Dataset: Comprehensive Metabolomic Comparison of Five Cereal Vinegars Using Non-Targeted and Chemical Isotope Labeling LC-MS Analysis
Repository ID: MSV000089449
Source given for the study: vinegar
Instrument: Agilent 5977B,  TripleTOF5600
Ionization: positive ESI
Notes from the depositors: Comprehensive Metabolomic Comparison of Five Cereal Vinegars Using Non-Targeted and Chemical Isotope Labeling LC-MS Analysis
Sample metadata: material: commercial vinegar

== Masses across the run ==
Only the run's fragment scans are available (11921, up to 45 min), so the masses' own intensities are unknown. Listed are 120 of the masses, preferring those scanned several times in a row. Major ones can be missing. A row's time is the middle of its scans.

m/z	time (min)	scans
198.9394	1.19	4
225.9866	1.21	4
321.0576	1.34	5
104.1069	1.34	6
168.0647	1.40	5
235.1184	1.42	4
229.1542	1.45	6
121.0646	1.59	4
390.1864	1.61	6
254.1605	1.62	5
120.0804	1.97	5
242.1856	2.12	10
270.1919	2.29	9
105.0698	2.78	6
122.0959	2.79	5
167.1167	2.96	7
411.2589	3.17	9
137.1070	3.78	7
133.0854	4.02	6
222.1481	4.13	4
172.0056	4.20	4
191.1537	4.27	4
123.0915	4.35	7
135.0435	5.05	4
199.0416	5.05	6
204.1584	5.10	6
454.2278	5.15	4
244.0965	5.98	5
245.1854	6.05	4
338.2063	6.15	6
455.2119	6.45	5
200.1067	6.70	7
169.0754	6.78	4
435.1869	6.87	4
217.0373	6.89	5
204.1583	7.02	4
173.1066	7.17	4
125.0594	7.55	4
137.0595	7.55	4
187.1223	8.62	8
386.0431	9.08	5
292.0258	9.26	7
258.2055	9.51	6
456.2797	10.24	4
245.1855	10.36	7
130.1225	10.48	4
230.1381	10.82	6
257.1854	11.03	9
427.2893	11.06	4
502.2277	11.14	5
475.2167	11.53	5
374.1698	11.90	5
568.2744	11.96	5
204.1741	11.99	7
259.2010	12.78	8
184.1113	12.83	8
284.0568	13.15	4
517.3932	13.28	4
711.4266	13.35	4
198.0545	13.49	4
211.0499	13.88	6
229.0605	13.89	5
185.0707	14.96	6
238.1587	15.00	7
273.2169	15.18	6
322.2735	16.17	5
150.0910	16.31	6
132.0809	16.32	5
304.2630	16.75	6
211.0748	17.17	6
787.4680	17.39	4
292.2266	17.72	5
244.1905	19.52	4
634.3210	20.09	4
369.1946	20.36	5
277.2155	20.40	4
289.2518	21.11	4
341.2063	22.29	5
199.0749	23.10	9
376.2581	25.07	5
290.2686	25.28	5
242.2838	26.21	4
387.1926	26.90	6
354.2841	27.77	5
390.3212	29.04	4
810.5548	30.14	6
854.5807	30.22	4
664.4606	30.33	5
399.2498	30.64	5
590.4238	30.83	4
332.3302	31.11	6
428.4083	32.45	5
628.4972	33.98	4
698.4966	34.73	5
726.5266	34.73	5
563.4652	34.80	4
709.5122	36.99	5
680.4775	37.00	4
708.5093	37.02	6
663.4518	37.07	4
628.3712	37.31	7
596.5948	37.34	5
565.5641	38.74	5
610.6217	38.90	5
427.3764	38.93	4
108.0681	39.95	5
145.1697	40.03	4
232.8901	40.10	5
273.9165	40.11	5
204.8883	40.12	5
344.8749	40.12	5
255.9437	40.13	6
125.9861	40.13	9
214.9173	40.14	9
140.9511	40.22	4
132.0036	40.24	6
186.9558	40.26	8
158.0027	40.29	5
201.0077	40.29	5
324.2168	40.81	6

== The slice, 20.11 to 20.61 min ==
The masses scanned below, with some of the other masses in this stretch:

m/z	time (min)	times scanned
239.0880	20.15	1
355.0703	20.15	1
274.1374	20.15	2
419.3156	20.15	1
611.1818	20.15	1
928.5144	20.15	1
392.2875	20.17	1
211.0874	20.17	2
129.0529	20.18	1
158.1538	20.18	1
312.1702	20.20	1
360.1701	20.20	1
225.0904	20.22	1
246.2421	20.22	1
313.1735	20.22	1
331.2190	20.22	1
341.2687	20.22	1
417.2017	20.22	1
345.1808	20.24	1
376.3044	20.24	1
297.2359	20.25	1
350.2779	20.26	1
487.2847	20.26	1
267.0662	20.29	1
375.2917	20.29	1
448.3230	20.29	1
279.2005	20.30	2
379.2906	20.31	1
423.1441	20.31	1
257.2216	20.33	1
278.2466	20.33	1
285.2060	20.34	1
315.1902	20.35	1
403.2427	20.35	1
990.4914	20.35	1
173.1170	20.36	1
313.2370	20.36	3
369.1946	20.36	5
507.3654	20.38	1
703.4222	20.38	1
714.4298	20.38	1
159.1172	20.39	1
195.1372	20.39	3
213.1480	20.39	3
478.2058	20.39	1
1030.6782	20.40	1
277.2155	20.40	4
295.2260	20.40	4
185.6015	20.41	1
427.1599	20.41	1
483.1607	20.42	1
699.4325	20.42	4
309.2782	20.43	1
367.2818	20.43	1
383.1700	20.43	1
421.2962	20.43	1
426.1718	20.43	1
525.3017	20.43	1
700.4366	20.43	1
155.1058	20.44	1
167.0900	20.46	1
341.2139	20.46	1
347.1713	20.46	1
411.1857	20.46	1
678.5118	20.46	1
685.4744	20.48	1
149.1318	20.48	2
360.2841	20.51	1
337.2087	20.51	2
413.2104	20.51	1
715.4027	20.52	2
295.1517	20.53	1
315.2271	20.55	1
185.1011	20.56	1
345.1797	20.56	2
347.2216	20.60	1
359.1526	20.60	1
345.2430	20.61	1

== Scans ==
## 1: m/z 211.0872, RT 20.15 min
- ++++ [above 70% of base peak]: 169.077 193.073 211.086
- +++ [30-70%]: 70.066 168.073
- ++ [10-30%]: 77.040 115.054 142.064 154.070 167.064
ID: Best ion formula, uncertain: C13H11N2O+. This scan alone may not settle the call.

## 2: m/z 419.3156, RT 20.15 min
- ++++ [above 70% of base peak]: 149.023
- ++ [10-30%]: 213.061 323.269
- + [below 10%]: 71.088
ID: The ion is C26H43O4+. Estimated probability 1.00.
Fragment ions:
  149.023: C8H5O3+
Structure candidates for C26H42O4 [M+H]+, most likely first:
  Diisononyl phthalate, CC(C)CCCCCCOC(=O)c1ccccc1C(=O)OCCCCCCC(C)C: 0.26
  Dinonyl phthalate, CCCCCCCCCOC(=O)c1ccccc1C(=O)OCCCCCCCCC: 0.03
  Octyl decyl phthalate, CCCCCCCCCCOC(=O)c1ccccc1C(=O)OCCCCCCCC: 0.03
  other: 0.68

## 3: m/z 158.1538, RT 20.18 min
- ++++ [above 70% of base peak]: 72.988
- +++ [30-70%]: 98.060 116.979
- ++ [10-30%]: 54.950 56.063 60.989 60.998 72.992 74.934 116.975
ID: Best ion formula, uncertain: C9H20NO+. Much of the strong signal is not assigned to this ion.

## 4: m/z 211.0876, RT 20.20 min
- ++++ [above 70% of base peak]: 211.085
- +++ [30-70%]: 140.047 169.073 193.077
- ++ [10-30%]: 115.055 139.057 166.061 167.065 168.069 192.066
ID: Best ion formula, uncertain: C13H11N2O+. This scan alone may not settle the call.

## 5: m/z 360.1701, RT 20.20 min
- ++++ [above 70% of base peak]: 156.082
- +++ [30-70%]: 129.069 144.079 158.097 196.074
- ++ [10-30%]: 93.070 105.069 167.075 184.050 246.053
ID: The ion is C22H22N3O2+. This scan alone may not settle the call.

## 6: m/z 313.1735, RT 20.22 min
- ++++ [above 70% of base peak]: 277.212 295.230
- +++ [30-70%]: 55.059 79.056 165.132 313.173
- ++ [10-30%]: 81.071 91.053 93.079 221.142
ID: No confident match or formula.

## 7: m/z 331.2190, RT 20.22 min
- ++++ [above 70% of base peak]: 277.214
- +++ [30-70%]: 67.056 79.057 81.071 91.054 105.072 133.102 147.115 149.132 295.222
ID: Small ions: 149.132 C11H17+, 133.102 C10H13+, 91.054 C7H7+, 81.071 C6H9+.

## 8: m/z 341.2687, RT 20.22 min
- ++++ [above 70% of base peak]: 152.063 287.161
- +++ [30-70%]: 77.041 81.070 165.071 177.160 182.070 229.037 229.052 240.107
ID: Small ions: 81.070 C6H9+.

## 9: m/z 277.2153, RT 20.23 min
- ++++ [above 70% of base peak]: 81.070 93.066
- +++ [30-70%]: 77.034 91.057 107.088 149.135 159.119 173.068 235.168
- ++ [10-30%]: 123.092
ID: Small ions: 81.070 C6H9+.

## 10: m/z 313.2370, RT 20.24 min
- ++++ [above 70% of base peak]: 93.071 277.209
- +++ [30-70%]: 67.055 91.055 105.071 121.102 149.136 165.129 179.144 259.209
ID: The ion is C18H33O4+. Much of the strong signal is not assigned to this ion.

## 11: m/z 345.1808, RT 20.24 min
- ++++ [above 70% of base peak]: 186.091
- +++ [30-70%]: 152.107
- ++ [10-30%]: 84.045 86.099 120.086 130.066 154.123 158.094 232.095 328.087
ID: Best ion formula, uncertain: C19H25N2O4+. Estimated probability 0.62.
Fragment ions:
  232.095: C13H14NO3+
  186.091: C12H12NO+
  154.123: C9H16NO+
  152.107: C9H14NO+
  130.066: C9H8N+
  84.045: C4H6NO+

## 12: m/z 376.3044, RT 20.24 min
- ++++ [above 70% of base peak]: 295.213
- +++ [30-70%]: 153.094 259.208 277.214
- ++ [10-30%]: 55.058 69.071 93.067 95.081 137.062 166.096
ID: Best ion formula, uncertain: C20H42NO5+.

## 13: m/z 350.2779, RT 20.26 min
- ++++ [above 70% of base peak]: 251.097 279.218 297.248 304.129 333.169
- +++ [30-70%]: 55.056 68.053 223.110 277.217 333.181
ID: No annotation.

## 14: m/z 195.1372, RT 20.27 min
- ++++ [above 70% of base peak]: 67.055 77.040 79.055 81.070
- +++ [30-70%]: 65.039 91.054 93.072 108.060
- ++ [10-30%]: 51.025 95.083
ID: The ion is C12H19O2+. Estimated probability 1.00.
Fragment ions:
  91.054: C7H7+
  81.070: C6H9+
  79.055: C6H7+
  77.040: C6H5+
  67.055: C5H7+
  65.039: C5H5+

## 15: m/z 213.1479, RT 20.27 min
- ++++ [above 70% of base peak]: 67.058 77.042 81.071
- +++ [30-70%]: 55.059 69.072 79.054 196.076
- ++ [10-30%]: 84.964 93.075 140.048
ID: The ion is C12H21O3+. Another ion of the same compound would help confirm this. Much of the strong signal is not assigned to this ion.

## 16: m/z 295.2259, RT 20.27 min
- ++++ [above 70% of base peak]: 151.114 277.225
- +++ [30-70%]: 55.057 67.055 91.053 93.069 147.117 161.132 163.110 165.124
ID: The ion is C18H31O3+. Much of the strong signal is not assigned to this ion.

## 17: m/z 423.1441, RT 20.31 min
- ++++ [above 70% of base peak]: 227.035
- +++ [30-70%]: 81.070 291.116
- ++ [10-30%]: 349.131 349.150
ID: Tentative formulas, best first: C19H28NaO7S+ 0.12. Small ions: 81.070 C6H9+.

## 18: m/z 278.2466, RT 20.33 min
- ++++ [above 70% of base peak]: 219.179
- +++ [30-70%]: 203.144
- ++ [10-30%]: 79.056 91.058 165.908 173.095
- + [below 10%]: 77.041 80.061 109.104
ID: Best ion formula, uncertain: C18H32NO+. Much of the strong signal is not assigned to this ion.

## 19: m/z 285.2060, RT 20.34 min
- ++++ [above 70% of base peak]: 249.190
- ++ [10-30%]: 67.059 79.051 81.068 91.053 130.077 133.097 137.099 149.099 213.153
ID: Likely formula C16H28O4 ([M+H]+, ion C16H29O4+). Much of the strong signal is not assigned to this ion.

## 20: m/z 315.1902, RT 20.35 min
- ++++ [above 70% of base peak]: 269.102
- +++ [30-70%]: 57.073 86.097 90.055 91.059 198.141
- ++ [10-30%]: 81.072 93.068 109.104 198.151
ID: Small ions: 90.055 C3H8NO2+, 86.097 C5H12N+.

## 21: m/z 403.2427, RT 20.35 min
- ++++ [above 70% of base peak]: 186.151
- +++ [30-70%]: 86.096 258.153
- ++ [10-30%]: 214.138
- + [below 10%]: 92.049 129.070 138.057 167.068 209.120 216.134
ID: Small ions: 129.070 C10H9+, 86.096 C5H12N+.

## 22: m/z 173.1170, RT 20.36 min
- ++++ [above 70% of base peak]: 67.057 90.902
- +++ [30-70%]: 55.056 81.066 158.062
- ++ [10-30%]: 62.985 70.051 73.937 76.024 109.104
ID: Best ion formula, uncertain: C9H17O3+. Much of the strong signal is not assigned to this ion.

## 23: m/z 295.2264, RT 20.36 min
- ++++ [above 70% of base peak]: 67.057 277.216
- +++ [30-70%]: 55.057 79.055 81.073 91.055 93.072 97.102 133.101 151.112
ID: Best ion formula, uncertain: C18H31O3+. Estimated probability 0.80.
Fragment ions:
  277.216: C18H29O2+
  151.112: C10H15O+
  133.101: C10H13+
  97.102: C7H13+
  91.055: C7H7+
  79.055: C6H7+

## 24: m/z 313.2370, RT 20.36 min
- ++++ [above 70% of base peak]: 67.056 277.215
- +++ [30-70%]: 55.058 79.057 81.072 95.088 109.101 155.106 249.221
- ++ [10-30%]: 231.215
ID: Likely formula C18H32O4 ([M+H]+, ion C18H33O4+). Much of the strong signal is not assigned to this ion.

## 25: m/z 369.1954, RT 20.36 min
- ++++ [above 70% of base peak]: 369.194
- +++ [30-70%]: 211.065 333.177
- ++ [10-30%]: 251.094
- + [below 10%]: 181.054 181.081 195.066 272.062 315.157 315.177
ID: Tentative formulas, best first: C22H26FN2O2+ 0.20. Neutral losses: 2 H2O to 333.177.

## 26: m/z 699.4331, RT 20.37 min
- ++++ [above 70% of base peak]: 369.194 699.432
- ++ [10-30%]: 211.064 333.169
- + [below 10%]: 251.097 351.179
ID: Tentative formulas, best first: C36H64N2O9P+ 0.20.

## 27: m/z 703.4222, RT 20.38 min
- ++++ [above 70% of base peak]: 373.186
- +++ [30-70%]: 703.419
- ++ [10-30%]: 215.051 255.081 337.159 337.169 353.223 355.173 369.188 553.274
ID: Unknown.

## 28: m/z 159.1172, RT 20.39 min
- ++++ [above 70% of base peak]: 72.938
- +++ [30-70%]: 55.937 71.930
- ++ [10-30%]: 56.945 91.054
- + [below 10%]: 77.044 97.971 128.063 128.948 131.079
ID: Best ion formula, uncertain: C12H15+. Another ion of the same compound would help confirm this. Much of the strong signal is not assigned to this ion.

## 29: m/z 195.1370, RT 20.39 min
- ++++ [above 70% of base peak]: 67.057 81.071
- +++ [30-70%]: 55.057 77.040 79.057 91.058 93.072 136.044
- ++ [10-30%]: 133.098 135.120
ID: Small ions: 81.071 C6H9+, 77.040 C6H5+.

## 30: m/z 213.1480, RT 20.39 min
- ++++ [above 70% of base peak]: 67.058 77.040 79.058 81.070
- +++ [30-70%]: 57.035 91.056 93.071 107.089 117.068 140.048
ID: The ion is C12H21O3+. Another ion of the same compound would help confirm this. Much of the strong signal is not assigned to this ion.

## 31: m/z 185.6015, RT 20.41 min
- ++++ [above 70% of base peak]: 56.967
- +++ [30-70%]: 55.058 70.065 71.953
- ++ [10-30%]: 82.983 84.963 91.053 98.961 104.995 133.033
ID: Unassigned.

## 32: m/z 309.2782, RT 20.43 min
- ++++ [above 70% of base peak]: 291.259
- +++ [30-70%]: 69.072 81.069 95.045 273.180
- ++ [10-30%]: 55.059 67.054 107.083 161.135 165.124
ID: The ion is C20H37O2+. Much of the strong signal is not assigned to this ion.

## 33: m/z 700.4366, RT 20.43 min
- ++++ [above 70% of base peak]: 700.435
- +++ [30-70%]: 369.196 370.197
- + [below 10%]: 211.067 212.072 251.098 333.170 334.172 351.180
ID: Tentative formulas, best first: C33H67NO12P+ 0.11.

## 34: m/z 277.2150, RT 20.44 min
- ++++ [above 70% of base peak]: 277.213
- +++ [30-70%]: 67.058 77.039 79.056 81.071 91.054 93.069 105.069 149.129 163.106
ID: Small ions: 105.069 C8H9+, 93.069 C7H9+, 91.054 C7H7+, 81.071 C6H9+, 77.039 C6H5+.

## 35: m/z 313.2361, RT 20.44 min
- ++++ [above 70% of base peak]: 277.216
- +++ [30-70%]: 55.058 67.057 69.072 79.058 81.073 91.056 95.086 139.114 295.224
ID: The ion is C18H33O4+. This scan alone may not settle the call. Much of the strong signal is not assigned to this ion.

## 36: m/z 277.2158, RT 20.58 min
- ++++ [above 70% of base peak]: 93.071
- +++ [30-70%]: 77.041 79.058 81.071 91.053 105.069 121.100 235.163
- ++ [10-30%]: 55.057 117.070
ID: Small ions: 117.070 C9H9+, 93.071 C7H9+.

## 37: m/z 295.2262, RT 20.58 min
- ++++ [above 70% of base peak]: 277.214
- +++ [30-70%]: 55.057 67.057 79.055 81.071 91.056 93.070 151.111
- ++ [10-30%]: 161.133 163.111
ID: The ion is C18H31O3+. This scan alone may not settle the call.

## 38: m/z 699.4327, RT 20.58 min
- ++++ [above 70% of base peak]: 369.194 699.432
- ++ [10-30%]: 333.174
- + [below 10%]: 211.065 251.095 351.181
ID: Tentative formulas, best first: C34H69O10P2+ 0.11.

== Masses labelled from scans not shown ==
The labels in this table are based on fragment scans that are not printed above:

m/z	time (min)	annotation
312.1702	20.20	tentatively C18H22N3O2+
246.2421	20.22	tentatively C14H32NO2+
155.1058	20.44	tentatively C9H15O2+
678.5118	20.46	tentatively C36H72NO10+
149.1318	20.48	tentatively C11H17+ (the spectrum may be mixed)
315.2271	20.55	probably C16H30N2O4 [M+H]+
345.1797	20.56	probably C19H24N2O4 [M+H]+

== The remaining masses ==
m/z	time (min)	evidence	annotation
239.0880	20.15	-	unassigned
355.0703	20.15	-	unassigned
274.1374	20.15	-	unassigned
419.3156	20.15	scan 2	C26H43O4+
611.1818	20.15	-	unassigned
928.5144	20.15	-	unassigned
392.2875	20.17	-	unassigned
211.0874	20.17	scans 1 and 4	tentatively C13H11N2O+
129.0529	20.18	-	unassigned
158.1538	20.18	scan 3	tentatively C9H20NO+ (the spectrum may be mixed)
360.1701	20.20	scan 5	probably C22H22N3O2+
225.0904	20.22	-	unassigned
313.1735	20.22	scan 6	unassigned
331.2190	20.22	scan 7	unassigned
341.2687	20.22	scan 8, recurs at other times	unassigned (perhaps background, or a peak's tail)
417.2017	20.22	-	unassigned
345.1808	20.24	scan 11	tentatively C19H25N2O4+
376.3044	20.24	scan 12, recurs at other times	tentatively C20H42NO5+ (perhaps background, or a peak's tail)
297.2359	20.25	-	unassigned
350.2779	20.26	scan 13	unassigned
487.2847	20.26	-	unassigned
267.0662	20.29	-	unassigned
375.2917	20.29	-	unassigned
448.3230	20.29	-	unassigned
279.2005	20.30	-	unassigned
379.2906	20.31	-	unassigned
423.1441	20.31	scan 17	unassigned
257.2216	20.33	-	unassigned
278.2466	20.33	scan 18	tentatively C18H32NO+ (the spectrum may be mixed)
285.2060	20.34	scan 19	probably C16H28O4 [M+H]+ (the spectrum may be mixed)
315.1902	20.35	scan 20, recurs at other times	unassigned (perhaps background, or a peak's tail)
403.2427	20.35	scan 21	unassigned
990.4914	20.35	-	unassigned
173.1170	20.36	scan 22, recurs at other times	tentatively C9H17O3+ (the spectrum may be mixed) (perhaps background, or a peak's tail)
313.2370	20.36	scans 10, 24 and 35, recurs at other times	probably C18H32O4 [M+H]+ (the spectrum may be mixed) (perhaps background, or a peak's tail)
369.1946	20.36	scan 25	unassigned
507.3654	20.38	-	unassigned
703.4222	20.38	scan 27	unassigned
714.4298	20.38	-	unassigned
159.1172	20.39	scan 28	tentatively C12H15+ (the spectrum may be mixed)
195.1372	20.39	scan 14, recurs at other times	C12H19O2+ (perhaps background, or a peak's tail)
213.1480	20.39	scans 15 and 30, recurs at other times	probably C12H21O3+ (the spectrum may be mixed) (perhaps background, or a peak's tail)
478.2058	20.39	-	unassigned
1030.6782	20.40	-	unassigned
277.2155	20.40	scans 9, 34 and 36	unassigned
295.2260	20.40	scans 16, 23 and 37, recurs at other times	probably C18H31O3+ (the spectrum may be mixed) (perhaps background, or a peak's tail)
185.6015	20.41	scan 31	unassigned
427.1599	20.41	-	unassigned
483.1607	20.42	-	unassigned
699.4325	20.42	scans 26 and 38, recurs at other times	unassigned (perhaps background, or a peak's tail)
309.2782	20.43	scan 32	probably C20H37O2+ (the spectrum may be mixed)
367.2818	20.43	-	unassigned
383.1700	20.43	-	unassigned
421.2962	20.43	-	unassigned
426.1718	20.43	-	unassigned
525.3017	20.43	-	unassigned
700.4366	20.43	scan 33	unassigned
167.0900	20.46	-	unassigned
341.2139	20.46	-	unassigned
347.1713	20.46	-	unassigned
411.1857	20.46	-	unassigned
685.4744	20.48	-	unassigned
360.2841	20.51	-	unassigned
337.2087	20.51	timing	probably [M+Na]+ of the molecule that gives 315.2271 (C16H30N2O4)
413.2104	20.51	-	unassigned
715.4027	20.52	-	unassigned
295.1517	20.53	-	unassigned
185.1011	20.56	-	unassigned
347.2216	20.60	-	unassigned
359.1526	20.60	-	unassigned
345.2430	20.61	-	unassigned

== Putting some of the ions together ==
- At 20.55 min, 2 masses probably come from one molecule, C16H30N2O4: 315.2271 [M+H]+ and 337.2087 [M+Na]+.